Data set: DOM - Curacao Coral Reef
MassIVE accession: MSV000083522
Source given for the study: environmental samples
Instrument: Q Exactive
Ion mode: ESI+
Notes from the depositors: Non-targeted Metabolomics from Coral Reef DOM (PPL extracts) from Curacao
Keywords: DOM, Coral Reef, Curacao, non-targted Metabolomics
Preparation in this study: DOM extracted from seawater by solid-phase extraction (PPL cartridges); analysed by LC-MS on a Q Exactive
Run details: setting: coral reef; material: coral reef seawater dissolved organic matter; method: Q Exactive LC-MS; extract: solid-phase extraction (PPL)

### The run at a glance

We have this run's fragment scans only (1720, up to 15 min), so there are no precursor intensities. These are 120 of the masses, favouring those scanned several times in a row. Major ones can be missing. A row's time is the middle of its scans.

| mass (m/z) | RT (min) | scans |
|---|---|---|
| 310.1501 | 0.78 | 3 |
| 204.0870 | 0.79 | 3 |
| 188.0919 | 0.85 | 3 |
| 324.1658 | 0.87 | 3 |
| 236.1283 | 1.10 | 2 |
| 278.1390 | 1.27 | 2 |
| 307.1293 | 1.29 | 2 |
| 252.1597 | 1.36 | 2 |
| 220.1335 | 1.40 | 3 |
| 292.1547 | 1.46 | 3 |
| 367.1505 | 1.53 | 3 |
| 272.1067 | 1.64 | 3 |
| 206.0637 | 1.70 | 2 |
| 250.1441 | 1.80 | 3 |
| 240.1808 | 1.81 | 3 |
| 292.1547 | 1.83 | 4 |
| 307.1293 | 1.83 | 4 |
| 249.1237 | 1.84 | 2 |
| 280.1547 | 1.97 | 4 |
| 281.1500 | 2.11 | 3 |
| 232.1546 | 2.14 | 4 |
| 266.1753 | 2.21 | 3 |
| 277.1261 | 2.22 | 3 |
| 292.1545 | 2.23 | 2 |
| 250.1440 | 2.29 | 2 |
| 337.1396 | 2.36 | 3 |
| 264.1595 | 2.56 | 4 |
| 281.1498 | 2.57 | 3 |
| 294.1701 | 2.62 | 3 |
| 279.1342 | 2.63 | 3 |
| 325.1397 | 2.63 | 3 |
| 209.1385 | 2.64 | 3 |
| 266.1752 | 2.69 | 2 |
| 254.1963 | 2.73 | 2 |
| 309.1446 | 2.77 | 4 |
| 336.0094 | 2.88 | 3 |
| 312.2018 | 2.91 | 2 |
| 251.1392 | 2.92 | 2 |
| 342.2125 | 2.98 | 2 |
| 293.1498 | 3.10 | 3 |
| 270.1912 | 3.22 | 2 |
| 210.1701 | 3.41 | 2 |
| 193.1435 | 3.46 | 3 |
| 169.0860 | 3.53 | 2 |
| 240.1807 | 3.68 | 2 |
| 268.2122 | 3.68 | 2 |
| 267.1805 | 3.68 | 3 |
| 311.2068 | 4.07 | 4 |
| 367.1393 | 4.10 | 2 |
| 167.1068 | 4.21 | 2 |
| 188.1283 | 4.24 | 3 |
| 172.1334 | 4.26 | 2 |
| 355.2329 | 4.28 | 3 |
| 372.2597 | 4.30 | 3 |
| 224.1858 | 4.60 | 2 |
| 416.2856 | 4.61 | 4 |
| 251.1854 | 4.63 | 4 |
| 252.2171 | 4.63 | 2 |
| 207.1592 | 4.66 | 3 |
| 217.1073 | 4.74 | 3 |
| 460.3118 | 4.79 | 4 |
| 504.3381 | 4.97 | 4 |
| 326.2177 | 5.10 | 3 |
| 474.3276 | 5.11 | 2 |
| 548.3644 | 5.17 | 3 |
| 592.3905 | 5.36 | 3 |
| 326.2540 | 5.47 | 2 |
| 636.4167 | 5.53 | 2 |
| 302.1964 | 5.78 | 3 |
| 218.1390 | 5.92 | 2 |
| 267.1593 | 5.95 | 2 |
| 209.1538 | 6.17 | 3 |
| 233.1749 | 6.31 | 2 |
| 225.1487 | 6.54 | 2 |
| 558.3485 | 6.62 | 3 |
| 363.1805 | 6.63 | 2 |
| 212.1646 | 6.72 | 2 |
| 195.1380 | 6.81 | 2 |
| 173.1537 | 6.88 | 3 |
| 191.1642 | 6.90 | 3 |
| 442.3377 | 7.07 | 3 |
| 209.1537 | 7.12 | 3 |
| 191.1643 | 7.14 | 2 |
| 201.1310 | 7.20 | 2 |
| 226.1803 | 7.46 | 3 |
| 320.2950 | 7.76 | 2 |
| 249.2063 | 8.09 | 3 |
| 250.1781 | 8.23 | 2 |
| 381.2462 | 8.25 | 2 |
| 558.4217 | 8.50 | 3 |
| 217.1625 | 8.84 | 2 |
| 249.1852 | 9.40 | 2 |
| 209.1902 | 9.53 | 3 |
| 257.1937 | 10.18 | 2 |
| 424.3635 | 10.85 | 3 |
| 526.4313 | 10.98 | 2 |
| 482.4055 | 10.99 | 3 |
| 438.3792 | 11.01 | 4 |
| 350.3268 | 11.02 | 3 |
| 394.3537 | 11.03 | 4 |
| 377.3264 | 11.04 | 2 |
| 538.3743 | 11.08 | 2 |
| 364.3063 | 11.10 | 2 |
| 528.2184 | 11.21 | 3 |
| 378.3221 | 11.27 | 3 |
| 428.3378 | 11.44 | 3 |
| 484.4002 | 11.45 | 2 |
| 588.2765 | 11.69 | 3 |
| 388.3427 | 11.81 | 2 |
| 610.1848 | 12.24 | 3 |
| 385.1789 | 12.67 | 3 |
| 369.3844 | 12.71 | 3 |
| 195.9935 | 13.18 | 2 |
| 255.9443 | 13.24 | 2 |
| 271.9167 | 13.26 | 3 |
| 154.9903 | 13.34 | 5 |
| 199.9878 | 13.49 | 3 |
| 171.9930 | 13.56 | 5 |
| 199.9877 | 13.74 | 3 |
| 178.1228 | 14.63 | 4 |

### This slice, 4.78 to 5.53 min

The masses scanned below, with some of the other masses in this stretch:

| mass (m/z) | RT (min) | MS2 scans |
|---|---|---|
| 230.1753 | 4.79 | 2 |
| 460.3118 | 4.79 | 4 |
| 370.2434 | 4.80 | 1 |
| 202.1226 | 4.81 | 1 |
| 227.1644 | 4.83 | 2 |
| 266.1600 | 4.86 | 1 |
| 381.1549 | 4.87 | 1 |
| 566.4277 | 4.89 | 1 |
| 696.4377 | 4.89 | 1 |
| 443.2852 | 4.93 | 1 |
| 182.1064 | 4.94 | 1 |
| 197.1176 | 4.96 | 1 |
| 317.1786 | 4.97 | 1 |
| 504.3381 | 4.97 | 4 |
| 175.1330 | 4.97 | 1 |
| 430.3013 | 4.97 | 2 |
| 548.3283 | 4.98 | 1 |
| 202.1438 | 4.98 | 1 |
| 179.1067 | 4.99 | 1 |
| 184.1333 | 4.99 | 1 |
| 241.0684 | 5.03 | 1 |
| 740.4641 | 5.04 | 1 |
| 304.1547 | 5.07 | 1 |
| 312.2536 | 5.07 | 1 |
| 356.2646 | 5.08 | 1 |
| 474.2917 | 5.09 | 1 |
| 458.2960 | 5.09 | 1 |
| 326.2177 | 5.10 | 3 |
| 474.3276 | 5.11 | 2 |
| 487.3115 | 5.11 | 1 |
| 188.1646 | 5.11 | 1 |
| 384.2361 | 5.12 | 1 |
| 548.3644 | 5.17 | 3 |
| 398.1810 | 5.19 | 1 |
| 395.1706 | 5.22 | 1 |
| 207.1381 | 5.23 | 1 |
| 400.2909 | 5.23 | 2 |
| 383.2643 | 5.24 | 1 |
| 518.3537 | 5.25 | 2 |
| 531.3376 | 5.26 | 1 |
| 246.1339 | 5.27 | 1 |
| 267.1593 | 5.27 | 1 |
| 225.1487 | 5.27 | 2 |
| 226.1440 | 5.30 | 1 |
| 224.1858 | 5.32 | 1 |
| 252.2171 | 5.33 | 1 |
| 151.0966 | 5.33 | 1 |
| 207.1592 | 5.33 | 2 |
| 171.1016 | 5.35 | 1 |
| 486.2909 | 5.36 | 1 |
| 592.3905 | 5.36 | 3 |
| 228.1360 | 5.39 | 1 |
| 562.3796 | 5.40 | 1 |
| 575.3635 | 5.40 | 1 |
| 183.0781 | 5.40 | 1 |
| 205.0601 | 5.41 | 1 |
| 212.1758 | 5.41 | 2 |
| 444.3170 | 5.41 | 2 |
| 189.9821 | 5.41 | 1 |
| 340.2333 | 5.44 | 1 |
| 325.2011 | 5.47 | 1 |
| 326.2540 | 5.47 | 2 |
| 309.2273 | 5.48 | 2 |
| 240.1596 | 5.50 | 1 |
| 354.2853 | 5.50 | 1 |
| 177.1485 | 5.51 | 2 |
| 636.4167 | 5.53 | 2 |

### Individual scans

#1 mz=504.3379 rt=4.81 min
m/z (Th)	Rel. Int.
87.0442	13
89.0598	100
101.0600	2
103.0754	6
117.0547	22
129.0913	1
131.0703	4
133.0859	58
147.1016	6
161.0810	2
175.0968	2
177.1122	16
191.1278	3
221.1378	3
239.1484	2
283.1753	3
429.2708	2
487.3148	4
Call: C22H50NO11+; most likely C22H46O11 as [M+NH4]+. No structure assigned.
Assigned peaks: 177.1122 = C8H17O4+; 147.1016 = C7H15O3+; 133.0859 = C6H13O3+; 131.0703 = C6H11O3+; 117.0547 = C5H9O3+; 103.0754 = C5H11O2+; 89.0598 = C4H9O2+; 87.0442 = C4H7O2+
Structure candidates for C22H46O11 [M+NH4]+, most likely first: CC(O)COC(C)COCCOCCOCCOCCOCCOCCOCCOCCO (in silico): 0.09; CC(CO)OCC(C)OCCOCCOCCOCCOCCOCCOCCOCCO (in silico): 0.05; other: 0.86

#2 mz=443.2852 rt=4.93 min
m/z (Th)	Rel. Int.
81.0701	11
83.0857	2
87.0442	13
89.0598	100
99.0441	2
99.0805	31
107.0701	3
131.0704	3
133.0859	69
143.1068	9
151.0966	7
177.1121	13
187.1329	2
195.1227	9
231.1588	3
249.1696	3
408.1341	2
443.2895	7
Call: Composition C20H43O10+; not identified further.
Assigned peaks: 443.2895 = C20H43O10+ precursor; 195.1227 = C8H19O5+; 177.1121 = C8H17O4+; 151.0966 = C6H15O4+; 143.1068 = C8H15O2+; 133.0859 = C6H13O3+; 99.0805 = C6H11O+; 89.0598 = C4H9O2+; 87.0442 = C4H7O2+; 81.0701 = C6H9+

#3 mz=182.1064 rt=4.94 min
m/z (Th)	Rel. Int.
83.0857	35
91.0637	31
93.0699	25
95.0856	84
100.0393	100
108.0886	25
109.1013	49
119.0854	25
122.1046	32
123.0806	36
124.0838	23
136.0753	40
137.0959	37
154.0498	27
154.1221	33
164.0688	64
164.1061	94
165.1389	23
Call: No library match. Formula: undetermined. By mass alone: 137.0959 C9H13O+, 136.0753 C8H10NO+, 123.0806 C8H11O+, 119.0854 C9H11+, 109.1013 C8H13+. Commonly read as 136.0753 (tyrosine immonium), though other structures fit.

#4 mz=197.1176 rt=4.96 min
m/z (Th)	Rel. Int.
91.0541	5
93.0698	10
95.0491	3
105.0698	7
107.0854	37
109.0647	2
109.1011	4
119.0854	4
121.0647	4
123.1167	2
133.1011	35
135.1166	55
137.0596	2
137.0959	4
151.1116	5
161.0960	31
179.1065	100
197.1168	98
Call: Loliolide, C11H16O3, [M+H]+, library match (level 2). SMILES CC1(C)CC(O)CC2(C)OC(=O)C=C12.
Assigned peaks: 197.1168 = C11H17O3+ precursor; 179.1065 = C11H15O2+ loss of H2O; 161.0960 = C11H13O+ loss of 2 H2O; 151.1116 = C10H15O+ loss of CH2O2; 137.0959 = C9H13O+ loss of C2H4O2; 137.0596 = C8H9O2+ loss of C3H8O; 135.1166 = C10H15+ loss of CH2O3; 133.1011 = C10H13+ loss of CH2O2 + H2O; 123.1167 = C9H15+ loss of C2H2O3; 121.0647 = C8H9O+ loss of C3H8O2; 119.0854 = C9H11+ loss of C2H6O3; 109.1011 = C8H13+ loss of C3H4O3; 109.0647 = C7H9O+ loss of C4H8O2; 107.0854 = C8H11+ loss of C3H6O3; 105.0698 = C8H9+ loss of C3H8O3; 95.0491 = C6H7O+; 93.0698 = C7H9+; 91.0541 = C7H7+

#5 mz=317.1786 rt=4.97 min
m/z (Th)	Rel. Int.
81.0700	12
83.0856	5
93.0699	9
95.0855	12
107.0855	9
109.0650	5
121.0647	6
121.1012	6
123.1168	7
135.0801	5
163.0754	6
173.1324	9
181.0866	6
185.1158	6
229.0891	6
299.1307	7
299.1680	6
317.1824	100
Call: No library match. Formula: undetermined. Losses from the precursor: H2O to 299.1680. By mass alone: 173.1324 C13H17+, 123.1168 C9H15+, 121.1012 C9H13+, 109.0650 C7H9O+, 107.0855 C8H11+, 95.0855 C7H11+, 93.0699 C7H9+, 83.0856 C6H11+, 81.0700 C6H9+.

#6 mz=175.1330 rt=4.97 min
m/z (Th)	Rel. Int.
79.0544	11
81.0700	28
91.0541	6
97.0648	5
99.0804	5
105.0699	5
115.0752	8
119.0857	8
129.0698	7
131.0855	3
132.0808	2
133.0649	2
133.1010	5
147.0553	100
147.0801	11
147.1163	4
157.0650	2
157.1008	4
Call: C9H19O3+; most likely C9H18O3 as [M+H]+. No structure assigned.

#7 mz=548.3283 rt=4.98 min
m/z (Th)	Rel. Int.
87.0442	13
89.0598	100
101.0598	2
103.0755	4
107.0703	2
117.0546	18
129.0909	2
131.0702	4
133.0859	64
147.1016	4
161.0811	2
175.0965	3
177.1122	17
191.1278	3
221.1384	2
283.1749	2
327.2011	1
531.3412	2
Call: C23H50NO13+; most likely C23H46O13 as [M+NH4]+. No structure assigned.
Assigned peaks: 177.1122 = C8H17O4+; 147.1016 = C7H15O3+; 133.0859 = C6H13O3+; 131.0702 = C6H11O3+; 117.0546 = C5H9O3+; 103.0755 = C5H11O2+; 89.0598 = C4H9O2+; 87.0442 = C4H7O2+
Structure candidates for C23H46O13 [M+NH4]+, most likely first: O=C(O)CCOCCOCCOCCOCCOCCOCCOCCOCCOCCOCCO: 0.20; COC(=O)COCCOCCOCCOCCOCCOCCOCCOCCOCCOCCO: 0.12; O=COCCOCCOCCOCCOCCOCCOCCOCCOCCOCCOCCO (in silico): 0.11; other: 0.57

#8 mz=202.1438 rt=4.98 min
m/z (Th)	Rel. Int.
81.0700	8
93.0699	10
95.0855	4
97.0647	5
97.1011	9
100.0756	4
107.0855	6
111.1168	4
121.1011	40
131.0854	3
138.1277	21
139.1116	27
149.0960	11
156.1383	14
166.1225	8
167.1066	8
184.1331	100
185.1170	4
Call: Tentatively 10-amino-10-oxodecanoic acid, NC(=O)CCCCCCCCC(=O)O (C10H19NO3, [M+H]+). Class: Fatty Acyls.
Assigned peaks: 184.1331 = C10H18NO2+ loss of H2O; 167.1066 = C10H15O2+ loss of H2O + NH3; 166.1225 = C10H16NO+ loss of 2 H2O; 156.1383 = C9H18NO+ loss of CH2O2; 149.0960 = C10H13O+ loss of 2 H2O + NH3; 139.1116 = C9H15O+ loss of CH5NO2; 138.1277 = C9H16N+ loss of CH2O2 + H2O; 121.1011 = C9H13+; 111.1168 = C8H15+ loss of C2H5NO3; 107.0855 = C8H11+; 97.1011 = C7H13+; 97.0647 = C6H9O+; 95.0855 = C7H11+; 93.0699 = C7H9+; 81.0700 = C6H9+
Structure candidates for C10H19NO3 [M+H]+, most likely first: 10-amino-10-oxodecanoic acid, NC(=O)CCCCCCCCC(=O)O: 0.62; 8-amino-3,6-dimethyl-8-oxooctanoic acid, CC(CCC(C)CC(=O)O)CC(N)=O: 0.08; other: 0.30

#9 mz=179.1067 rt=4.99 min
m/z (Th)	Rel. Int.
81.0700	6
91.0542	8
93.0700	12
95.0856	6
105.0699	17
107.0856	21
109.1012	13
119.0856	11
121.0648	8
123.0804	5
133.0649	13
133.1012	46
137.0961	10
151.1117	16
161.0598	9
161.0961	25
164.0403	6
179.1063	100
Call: Elutes with scan 4, and together they fit one molecule, C11H16O3, as [M+H]+ there and [M+H-H2O]+ here. The ion is then C11H15O2+.
Assigned peaks: 179.1063 = C11H15O2+ precursor; 161.0961 = C11H13O+ loss of H2O; 151.1117 = C10H15O+ loss of CO; 137.0961 = C9H13O+ loss of C2H2O; 133.1012 = C10H13+ loss of CH2O2; 133.0649 = C9H9O+ loss of C2H6O; 123.0804 = C8H11O+ loss of C3H4O; 121.0648 = C8H9O+ loss of C3H6O; 119.0856 = C9H11+ loss of C2H4O2; 109.1012 = C8H13+ loss of C3H2O2; 107.0856 = C8H11+ loss of C3H4O2; 105.0699 = C8H9+ loss of C3H6O2; 95.0856 = C7H11+ loss of C4H4O2; 93.0700 = C7H9+ loss of C4H6O2; 91.0542 = C7H7+ loss of C4H8O2; 81.0700 = C6H9+ loss of C5H6O2

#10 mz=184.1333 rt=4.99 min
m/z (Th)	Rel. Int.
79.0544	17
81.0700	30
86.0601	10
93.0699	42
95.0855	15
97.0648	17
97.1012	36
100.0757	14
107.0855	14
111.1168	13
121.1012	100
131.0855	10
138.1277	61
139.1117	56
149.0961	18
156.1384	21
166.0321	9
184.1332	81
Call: Comes out with scan 8, and together they fit one molecule, C10H19NO3, as [M+H]+ there and [M+H-H2O]+ here. So this ion is probably C10H18NO2+.
Assigned peaks: 184.1332 = C10H18NO2+ precursor; 156.1384 = C9H18NO+ loss of CO; 149.0961 = C10H13O+ loss of H2O + NH3; 139.1117 = C9H15O+ loss of CH3NO; 138.1277 = C9H16N+ loss of CH2O2; 131.0855 = C10H11+ loss of 2 H2O + NH3; 121.1012 = C9H13+ loss of CH5NO2; 111.1168 = C8H15+ loss of C2H3NO2; 107.0855 = C8H11+ loss of C2H7NO2; 97.1012 = C7H13+ loss of C3H5NO2; 97.0648 = C6H9O+ loss of C4H9NO; 95.0855 = C7H11+ loss of C3H7NO2; 93.0699 = C7H9+ loss of C3H9NO2; 81.0700 = C6H9+; 79.0544 = C6H7+

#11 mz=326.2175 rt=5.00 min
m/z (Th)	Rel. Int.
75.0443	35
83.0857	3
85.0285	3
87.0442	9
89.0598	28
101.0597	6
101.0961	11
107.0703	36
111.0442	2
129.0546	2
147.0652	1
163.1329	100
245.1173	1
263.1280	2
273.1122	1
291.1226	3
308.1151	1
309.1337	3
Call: C14H32NO7+; most likely C14H28O7 as [M+NH4]+. No structure assigned. Class: Organooxygen compounds.
Assigned peaks: 163.1329 = C8H19O3+; 107.0703 = C4H11O3+; 101.0961 = C6H13O+; 101.0597 = C5H9O2+; 89.0598 = C4H9O2+; 87.0442 = C4H7O2+; 75.0443 = C3H7O2+
Structure candidates for C14H28O7 [M+NH4]+, most likely first: CCCCOCCOCCOC1OC(C)C(O)C(O)C1O (in silico): 0.14; CC(C)COCCOCCOC1OC(C)C(O)C(O)C1O: 0.05; other: 0.81

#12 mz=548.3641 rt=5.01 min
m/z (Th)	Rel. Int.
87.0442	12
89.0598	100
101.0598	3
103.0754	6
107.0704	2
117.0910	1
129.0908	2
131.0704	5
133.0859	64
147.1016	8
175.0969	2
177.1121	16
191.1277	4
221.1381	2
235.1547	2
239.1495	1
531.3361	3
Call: C24H54NO12+; most likely C24H50O12 as [M+NH4]+. No structure assigned.
Assigned peaks: 191.1277 = C9H19O4+; 177.1121 = C8H17O4+; 147.1016 = C7H15O3+; 133.0859 = C6H13O3+; 131.0704 = C6H11O3+; 103.0754 = C5H11O2+; 89.0598 = C4H9O2+; 87.0442 = C4H7O2+
Structure candidates for C24H50O12 [M+NH4]+, most likely first: CCOCCOCCOCCOCCOCCOCCOCCOCCOCCOCCOCCO (in silico): 0.13; other: 0.87

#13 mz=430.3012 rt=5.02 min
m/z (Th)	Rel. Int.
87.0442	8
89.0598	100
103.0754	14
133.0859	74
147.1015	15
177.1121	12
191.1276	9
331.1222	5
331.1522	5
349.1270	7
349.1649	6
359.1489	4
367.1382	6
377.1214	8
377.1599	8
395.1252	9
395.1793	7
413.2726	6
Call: C19H44NO9+; most likely C19H40O9 as [M+NH4]+. No structure assigned.
Assigned peaks: 191.1276 = C9H19O4+; 177.1121 = C8H17O4+; 147.1015 = C7H15O3+; 133.0859 = C6H13O3+; 103.0754 = C5H11O2+; 89.0598 = C4H9O2+; 87.0442 = C4H7O2+

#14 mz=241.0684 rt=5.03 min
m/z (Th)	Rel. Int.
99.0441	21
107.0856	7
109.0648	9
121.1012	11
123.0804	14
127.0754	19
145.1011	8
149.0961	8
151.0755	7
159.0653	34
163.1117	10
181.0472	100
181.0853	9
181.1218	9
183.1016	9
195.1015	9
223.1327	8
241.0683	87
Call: Composition C9H14NaO6+; not identified further.
Assigned peaks: 241.0683 = C9H14NaO6+ precursor; 181.0472 = C7H10NaO4+ loss of C2H4O2; 159.0653 = C7H11O4+ loss of C2H3NaO2; 127.0754 = C7H11O2+; 123.0804 = C8H11O+; 109.0648 = C7H9O+; 99.0441 = C5H7O2+
Structure candidates for C9H14O6 [M+Na]+, most likely first: triacetin, CC(=O)OCC(COC(C)=O)OC(C)=O: 0.34; Trimethyl 1,2,3-propanetricarboxylate, COC(=O)CC(CC(=O)OC)C(=O)OC: 0.05; 3-acetyloxy-2-(acetyloxymethyl)-2-methylpropanoic acid, CC(=O)OCC(C)(COC(C)=O)C(=O)O: 0.04; other: 0.57

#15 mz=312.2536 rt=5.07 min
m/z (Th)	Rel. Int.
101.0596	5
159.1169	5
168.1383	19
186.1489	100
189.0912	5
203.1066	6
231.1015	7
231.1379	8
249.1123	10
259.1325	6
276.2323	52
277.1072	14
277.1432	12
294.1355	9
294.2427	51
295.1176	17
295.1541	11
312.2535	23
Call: C18H34NO3+; most likely C18H33NO3 as [M+H]+. No structure assigned.
Assigned peaks: 312.2535 = C18H34NO3+ precursor; 294.2427 = C18H32NO2+ loss of H2O; 276.2323 = C18H30NO+ loss of 2 H2O; 186.1489 = C10H20NO2+; 168.1383 = C10H18NO+; 159.1169 = C12H15+; 101.0596 = C5H9O2+

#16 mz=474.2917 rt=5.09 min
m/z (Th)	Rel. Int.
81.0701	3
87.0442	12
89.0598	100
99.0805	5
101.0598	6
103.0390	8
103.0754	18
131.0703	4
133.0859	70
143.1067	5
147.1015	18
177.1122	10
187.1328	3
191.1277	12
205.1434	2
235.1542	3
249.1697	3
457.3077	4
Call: Best ion formula, uncertain: C20H44NO11+.
Assigned peaks: 191.1277 = C9H19O4+; 177.1122 = C8H17O4+; 147.1015 = C7H15O3+; 143.1067 = C8H15O2+; 133.0859 = C6H13O3+; 103.0754 = C5H11O2+; 103.0390 = C4H7O3+; 101.0598 = C5H9O2+; 99.0805 = C6H11O+; 89.0598 = C4H9O2+; 87.0442 = C4H7O2+

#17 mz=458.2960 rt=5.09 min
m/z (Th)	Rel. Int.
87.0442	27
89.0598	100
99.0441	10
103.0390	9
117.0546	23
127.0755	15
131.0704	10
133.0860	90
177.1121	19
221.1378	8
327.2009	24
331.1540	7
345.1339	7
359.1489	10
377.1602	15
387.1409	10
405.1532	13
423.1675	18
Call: Best ion formula, uncertain: C20H44NO10+. The call may need more than this one scan.
Assigned peaks: 327.2009 = C14H31O8+; 221.1378 = C10H21O5+; 177.1121 = C8H17O4+; 133.0860 = C6H13O3+; 131.0704 = C6H11O3+; 127.0755 = C7H11O2+; 117.0546 = C5H9O3+; 103.0390 = C4H7O3+; 99.0441 = C5H7O2+; 89.0598 = C4H9O2+; 87.0442 = C4H7O2+

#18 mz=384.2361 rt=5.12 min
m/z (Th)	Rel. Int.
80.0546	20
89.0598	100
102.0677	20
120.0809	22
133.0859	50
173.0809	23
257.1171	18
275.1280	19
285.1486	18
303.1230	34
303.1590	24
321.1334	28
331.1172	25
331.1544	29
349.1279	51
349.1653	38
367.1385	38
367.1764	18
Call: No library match. Formula: undetermined. By mass alone: 173.0809 C8H13O4+, 133.0859 C6H13O3+, 120.0809 C8H10N+, 89.0598 C4H9O2+. Commonly read as 133.0859 (polyethylene glycol unit), 120.0809 (phenylalanine immonium), 89.0598 (polyethylene glycol unit), though other structures fit.

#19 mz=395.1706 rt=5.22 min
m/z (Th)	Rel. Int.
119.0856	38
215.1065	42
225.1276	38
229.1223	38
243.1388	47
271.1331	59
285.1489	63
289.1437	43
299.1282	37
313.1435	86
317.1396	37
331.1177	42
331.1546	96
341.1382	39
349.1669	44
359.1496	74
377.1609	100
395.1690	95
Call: C20H27O8+; most likely C20H26O8 as [M+H]+. No structure assigned.
Assigned peaks: 395.1690 = C20H27O8+ precursor; 359.1496 = C20H23O6+ loss of 2 H2O; 341.1382 = C20H21O5+ loss of 3 H2O; 331.1546 = C19H23O5+ loss of CH2O2 + H2O; 331.1177 = C18H19O6+; 313.1435 = C19H21O4+; 299.1282 = C18H19O4+; 289.1437 = C17H21O4+; 285.1489 = C18H21O3+; 271.1331 = C17H19O3+; 243.1388 = C16H19O2+; 229.1223 = C15H17O2+; 225.1276 = C16H17O+; 215.1065 = C14H15O2+; 119.0856 = C9H11+

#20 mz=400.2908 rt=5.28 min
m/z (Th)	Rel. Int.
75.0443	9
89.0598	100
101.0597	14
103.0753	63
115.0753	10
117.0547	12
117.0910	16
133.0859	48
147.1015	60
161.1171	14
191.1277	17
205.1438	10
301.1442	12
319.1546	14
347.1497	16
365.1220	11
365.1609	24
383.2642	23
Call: C18H42NO8+; most likely C18H38O8 as [M+NH4]+. No structure assigned.
Assigned peaks: 383.2642 = C18H39O8+ loss of NH3; 205.1438 = C10H21O4+; 191.1277 = C9H19O4+; 161.1171 = C8H17O3+; 147.1015 = C7H15O3+; 133.0859 = C6H13O3+; 117.0910 = C6H13O2+; 117.0547 = C5H9O3+; 115.0753 = C6H11O2+; 103.0753 = C5H11O2+; 101.0597 = C5H9O2+; 89.0598 = C4H9O2+; 75.0443 = C3H7O2+

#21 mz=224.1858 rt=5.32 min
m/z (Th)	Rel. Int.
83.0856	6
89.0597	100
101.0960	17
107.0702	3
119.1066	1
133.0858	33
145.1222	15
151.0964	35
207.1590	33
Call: Best structure, with high confidence: Triethylene glycol monobutyl ether, CCCCOCCOCCOCCO (C10H22O4, [M+NH4]+). Class: Organooxygen compounds.
Assigned peaks: 207.1590 = C10H23O4+ loss of NH3; 151.0964 = C6H15O4+ (piece *OCCOCCOCCO); 145.1222 = C8H17O2+ (piece *CCOCCOCCCC); 101.0960 = C6H13O+ (piece *CCOCCCC); 89.0597 = C4H9O2+ (piece *CCOCCO); 83.0856 = C6H11+
Structure candidates for C10H22O4 [M+NH4]+, most likely first: Triethylene glycol monobutyl ether, CCCCOCCOCCOCCO: 0.96; other: 0.04

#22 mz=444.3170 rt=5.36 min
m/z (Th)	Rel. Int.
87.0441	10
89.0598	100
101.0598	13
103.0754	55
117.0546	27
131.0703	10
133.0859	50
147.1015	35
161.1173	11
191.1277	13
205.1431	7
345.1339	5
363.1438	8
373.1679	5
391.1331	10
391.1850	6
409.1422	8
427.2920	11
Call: C20H46NO9+; most likely C20H42O9 as [M+NH4]+. No structure assigned.
Assigned peaks: 205.1431 = C10H21O4+; 191.1277 = C9H19O4+; 161.1173 = C8H17O3+; 147.1015 = C7H15O3+; 133.0859 = C6H13O3+; 131.0703 = C6H11O3+; 117.0546 = C5H9O3+; 103.0754 = C5H11O2+; 101.0598 = C5H9O2+; 89.0598 = C4H9O2+; 87.0441 = C4H7O2+

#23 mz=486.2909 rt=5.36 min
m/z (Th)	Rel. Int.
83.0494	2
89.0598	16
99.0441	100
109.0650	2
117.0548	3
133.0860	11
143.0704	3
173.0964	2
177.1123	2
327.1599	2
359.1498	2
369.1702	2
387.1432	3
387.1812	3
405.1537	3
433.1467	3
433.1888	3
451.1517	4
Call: Tentatively C=CC(=O)OCCOCCOCCOCCOCCOCCOCCOCCOCCO (C21H40O11, [M+NH4]+).
Assigned peaks: 133.0860 = C6H13O3+; 99.0441 = C5H7O2+; 89.0598 = C4H9O2+
Structure candidates for C21H40O11 [M+NH4]+, most likely first: C=CC(=O)OCCOCCOCCOCCOCCOCCOCCOCCOCCO: 0.62; COC=C(C)C(=O)OCCOCCOCCOCCOCCOCCOCCOCCO: 0.06; other: 0.32

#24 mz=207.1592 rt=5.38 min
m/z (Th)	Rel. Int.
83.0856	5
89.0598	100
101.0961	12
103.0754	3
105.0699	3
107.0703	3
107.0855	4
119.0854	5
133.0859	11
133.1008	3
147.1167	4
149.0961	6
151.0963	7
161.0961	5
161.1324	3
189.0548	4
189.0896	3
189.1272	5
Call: Appears at about the same time as scan 21, and the two masses fit one molecule, C10H22O4, as [M+NH4]+ there and [M+H]+ here. [M+H]+ of C10H22O4; probably Triethylene glycol monobutyl ether, CCCCOCCOCCOCCO or a near isomer.
Assigned peaks: 151.0963 = C6H15O4+ loss of C4H8; 133.0859 = C6H13O3+ loss of C4H10O; 119.0854 = C9H11+; 101.0961 = C6H13O+; 89.0598 = C4H9O2+; 83.0856 = C6H11+
Structure candidates for C10H22O4 [M+H]+, most likely first: Triethylene glycol monobutyl ether, CCCCOCCOCCOCCO: 0.27; other: 0.73

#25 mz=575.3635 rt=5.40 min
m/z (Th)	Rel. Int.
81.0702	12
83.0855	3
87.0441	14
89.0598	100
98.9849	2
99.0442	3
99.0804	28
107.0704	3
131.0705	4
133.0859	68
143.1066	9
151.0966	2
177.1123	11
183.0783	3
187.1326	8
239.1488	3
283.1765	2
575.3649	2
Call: Best ion formula, uncertain: C26H55O13+.
Assigned peaks: 575.3649 = C26H55O13+ precursor; 187.1326 = C10H19O3+; 177.1123 = C8H17O4+; 143.1066 = C8H15O2+; 133.0859 = C6H13O3+; 131.0705 = C6H11O3+; 99.0804 = C6H11O+; 89.0598 = C4H9O2+; 87.0441 = C4H7O2+; 81.0702 = C6H9+

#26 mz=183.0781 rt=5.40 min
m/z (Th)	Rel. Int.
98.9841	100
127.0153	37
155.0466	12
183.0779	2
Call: [M+H]+ of C6H15O4P; probably Triethyl phosphate, CCOP(=O)(OCC)OCC or a near isomer. Class: Organic phosphoric acids and derivatives.
Assigned peaks: 183.0779 = C6H16O4P+ precursor; 155.0466 = C4H12O4P+ loss of C2H4; 127.0153 = C2H8O4P+ loss of C4H8; 98.9841 = H4O4P+ loss of C6H12
Structure candidates for C6H15O4P [M+H]+, most likely first: Triethyl phosphate, CCOP(=O)(OCC)OCC: 0.49; other: 0.51

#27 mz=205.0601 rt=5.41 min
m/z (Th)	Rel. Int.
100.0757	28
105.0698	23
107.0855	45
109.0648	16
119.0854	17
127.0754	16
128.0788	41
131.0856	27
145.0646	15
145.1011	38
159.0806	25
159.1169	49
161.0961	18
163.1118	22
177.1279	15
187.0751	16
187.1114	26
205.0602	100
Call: Appears at about the same time as scan 26, and together they fit one molecule, C6H15O4P, as [M+H]+ there and [M+Na]+ here. The ion is then C6H15NaO4P+.

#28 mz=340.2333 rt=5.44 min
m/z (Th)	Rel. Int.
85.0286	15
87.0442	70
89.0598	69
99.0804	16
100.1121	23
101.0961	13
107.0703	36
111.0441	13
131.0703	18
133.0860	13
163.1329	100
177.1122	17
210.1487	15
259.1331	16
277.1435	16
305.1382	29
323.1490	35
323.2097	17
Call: Best ion formula, uncertain: C15H34NO7+.
Assigned peaks: 210.1487 = C12H20NO2+; 177.1122 = C8H17O4+; 163.1329 = C8H19O3+; 133.0860 = C6H13O3+; 131.0703 = C6H11O3+; 111.0441 = C6H7O2+; 107.0703 = C4H11O3+; 101.0961 = C6H13O+; 99.0804 = C6H11O+; 89.0598 = C4H9O2+; 87.0442 = C4H7O2+; 85.0286 = C4H5O2+

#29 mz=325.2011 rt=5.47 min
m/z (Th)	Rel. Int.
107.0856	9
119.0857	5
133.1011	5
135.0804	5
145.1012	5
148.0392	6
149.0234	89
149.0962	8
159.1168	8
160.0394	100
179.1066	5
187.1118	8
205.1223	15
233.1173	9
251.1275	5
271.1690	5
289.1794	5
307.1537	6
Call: Best ion formula, uncertain: C18H29O5+.
Assigned peaks: 289.1794 = C18H25O3+ loss of 2 H2O; 271.1690 = C18H23O2+ loss of 3 H2O; 251.1275 = C14H19O4+ loss of C4H10O; 205.1223 = C13H17O2+; 179.1066 = C11H15O2+; 159.1168 = C12H15+; 149.0962 = C10H13O+; 149.0234 = C8H5O3+; 145.1012 = C11H13+; 135.0804 = C9H11O+; 133.1011 = C10H13+; 119.0857 = C9H11+; 107.0856 = C8H11+

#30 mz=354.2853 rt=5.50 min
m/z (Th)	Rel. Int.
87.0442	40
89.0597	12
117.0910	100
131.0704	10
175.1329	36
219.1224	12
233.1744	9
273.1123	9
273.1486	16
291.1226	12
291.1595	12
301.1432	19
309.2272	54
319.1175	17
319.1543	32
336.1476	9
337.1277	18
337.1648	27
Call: C17H40NO6+; most likely C17H36O6 as [M+NH4]+. No structure assigned. A better scan would help confirm this.
Assigned peaks: 309.2272 = C15H33O6+ loss of C2H7N; 175.1329 = C9H19O3+; 131.0704 = C6H11O3+; 117.0910 = C6H13O2+; 89.0597 = C4H9O2+; 87.0442 = C4H7O2+

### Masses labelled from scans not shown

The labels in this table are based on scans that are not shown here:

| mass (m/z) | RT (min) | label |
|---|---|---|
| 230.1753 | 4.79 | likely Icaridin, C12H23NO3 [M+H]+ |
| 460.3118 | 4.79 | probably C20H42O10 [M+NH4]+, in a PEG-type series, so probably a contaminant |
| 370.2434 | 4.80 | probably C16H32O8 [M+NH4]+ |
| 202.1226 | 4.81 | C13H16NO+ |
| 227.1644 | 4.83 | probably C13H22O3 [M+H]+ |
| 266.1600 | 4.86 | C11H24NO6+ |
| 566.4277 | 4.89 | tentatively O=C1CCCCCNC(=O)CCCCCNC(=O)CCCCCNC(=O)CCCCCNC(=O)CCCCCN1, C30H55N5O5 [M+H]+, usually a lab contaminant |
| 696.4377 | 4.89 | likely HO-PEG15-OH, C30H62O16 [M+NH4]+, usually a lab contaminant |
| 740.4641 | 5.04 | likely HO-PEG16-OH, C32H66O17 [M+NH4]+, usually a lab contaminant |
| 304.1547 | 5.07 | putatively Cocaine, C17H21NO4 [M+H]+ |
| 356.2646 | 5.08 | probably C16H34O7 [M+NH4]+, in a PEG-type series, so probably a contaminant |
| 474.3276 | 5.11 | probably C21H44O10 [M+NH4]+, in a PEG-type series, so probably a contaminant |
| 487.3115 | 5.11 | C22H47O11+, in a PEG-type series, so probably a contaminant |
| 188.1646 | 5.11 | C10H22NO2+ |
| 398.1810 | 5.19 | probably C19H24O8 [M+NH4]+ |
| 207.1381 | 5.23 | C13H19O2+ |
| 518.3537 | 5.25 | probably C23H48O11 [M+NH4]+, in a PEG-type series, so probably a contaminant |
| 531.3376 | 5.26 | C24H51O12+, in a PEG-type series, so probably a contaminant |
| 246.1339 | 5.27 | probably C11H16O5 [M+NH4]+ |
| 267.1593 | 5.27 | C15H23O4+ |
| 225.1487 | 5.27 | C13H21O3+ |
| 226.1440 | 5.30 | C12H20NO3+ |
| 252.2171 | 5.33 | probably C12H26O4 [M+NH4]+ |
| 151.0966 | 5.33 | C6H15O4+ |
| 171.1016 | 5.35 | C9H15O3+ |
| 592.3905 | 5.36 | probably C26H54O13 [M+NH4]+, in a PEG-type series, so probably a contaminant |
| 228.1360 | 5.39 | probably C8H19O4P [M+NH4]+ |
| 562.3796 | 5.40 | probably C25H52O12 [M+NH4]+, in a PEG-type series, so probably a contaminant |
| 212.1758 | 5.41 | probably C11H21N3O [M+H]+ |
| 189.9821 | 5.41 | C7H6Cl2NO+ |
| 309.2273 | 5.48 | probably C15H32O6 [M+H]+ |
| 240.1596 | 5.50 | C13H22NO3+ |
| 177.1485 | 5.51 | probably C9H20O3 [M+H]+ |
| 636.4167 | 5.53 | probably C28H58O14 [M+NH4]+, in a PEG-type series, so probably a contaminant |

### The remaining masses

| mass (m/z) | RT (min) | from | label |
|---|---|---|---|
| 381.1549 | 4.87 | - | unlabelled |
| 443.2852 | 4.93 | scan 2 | C20H43O10+, in a PEG-type series, so probably a contaminant |
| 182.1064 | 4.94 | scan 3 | unlabelled |
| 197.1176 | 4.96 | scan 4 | putatively Loliolide, C11H16O3 [M+H]+ |
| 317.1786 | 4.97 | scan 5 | unlabelled |
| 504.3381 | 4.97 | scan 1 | probably C22H46O11 [M+NH4]+, in a PEG-type series, so probably a contaminant |
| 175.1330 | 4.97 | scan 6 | probably C9H18O3 [M+H]+ |
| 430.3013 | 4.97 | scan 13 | probably C19H40O9 [M+NH4]+, in a PEG-type series, so probably a contaminant |
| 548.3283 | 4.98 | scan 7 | probably C23H46O13 [M+NH4]+, in a PEG-type series, so probably a contaminant |
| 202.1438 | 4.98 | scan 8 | tentatively 10-amino-10-oxodecanoic acid, C10H19NO3 [M+H]+ |
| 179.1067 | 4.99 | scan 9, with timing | probably [M+H-H2O]+ of the molecule that gives 197.1176 (putatively Loliolide) |
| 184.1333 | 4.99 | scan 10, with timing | probably [M+H-H2O]+ of the molecule that gives 202.1438 (tentatively 10-amino-10-oxodecanoic acid) |
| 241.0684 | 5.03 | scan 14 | C9H14NaO6+ |
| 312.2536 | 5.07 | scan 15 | probably C18H33NO3 [M+H]+ |
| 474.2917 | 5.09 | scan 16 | tentatively C20H44NO11+ |
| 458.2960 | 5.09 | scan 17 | tentatively C20H44NO10+ |
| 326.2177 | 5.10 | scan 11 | probably C14H28O7 [M+NH4]+ |
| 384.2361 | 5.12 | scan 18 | unlabelled |
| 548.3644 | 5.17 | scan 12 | probably C24H50O12 [M+NH4]+, in a PEG-type series, so probably a contaminant |
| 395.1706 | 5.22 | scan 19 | probably C20H26O8 [M+H]+ |
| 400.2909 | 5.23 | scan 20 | probably C18H38O8 [M+NH4]+, in a PEG-type series, so probably a contaminant |
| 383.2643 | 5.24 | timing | probably [M+H]+ of the molecule that gives 400.2909 (C18H38O8), in a PEG-type series, so probably a contaminant |
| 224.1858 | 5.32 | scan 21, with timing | probably [M+NH4]+ of the molecule that gives 207.1592 (likely Triethylene glycol monobutyl ether or an isomer), usually a lab contaminant |
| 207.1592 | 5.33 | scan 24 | likely Triethylene glycol monobutyl ether or an isomer, C10H22O4 [M+H]+, usually a lab contaminant |
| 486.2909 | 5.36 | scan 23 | tentatively C=CC(=O)OCCOCCOCCOCCOCCOCCOCCOCCOCCO, C21H40O11 [M+NH4]+, usually a lab contaminant |
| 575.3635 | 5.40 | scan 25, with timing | probably [M+H]+ of the molecule that gives 592.3905 (C26H54O13), in a PEG-type series, so probably a contaminant |
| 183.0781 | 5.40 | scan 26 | likely Triethyl phosphate or an isomer, C6H15O4P [M+H]+, usually a lab contaminant |
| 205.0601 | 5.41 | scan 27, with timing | probably [M+Na]+ of the molecule that gives 183.0781 (likely Triethyl phosphate or an isomer), usually a lab contaminant |
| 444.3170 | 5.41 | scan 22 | probably C20H42O9 [M+NH4]+, in a PEG-type series, so probably a contaminant |
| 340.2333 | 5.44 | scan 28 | tentatively C15H34NO7+ |
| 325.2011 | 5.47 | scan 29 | tentatively C18H29O5+ |
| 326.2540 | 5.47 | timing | probably [M+NH4]+ of the molecule that gives 309.2273 (C15H32O6) |
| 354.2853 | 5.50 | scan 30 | probably C17H36O6 [M+NH4]+ |

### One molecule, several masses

- At 4.96 min, 2 masses probably come from one molecule, putatively Loliolide (C11H16O3): 197.1176 [M+H]+ and 179.1067 [M+H-H2O]+.
- At 4.98 min, 2 masses probably come from one molecule, tentatively 10-amino-10-oxodecanoic acid (C10H19NO3): 202.1438 [M+H]+ and 184.1333 [M+H-H2O]+.
- At 5.23 min, 2 masses probably come from one molecule, C18H38O8, in a PEG-type series, so probably a contaminant: 400.2909 [M+NH4]+ and 383.2643 [M+H]+.
- At 5.33 min, 2 masses probably come from one molecule, likely Triethylene glycol monobutyl ether or an isomer (C10H22O4), usually a lab contaminant: 207.1592 [M+H]+ and 224.1858 [M+NH4]+.
- At 5.36 min, 2 masses probably come from one molecule, C26H54O13, in a PEG-type series, so probably a contaminant: 592.3905 [M+NH4]+ and 575.3635 [M+H]+.
- At 5.40 min, 2 masses probably come from one molecule, likely Triethyl phosphate or an isomer (C6H15O4P), usually a lab contaminant: 183.0781 [M+H]+ and 205.0601 [M+Na]+.
- At 5.48 min, 2 masses probably come from one molecule, C15H32O6: 309.2273 [M+H]+ and 326.2540 [M+NH4]+.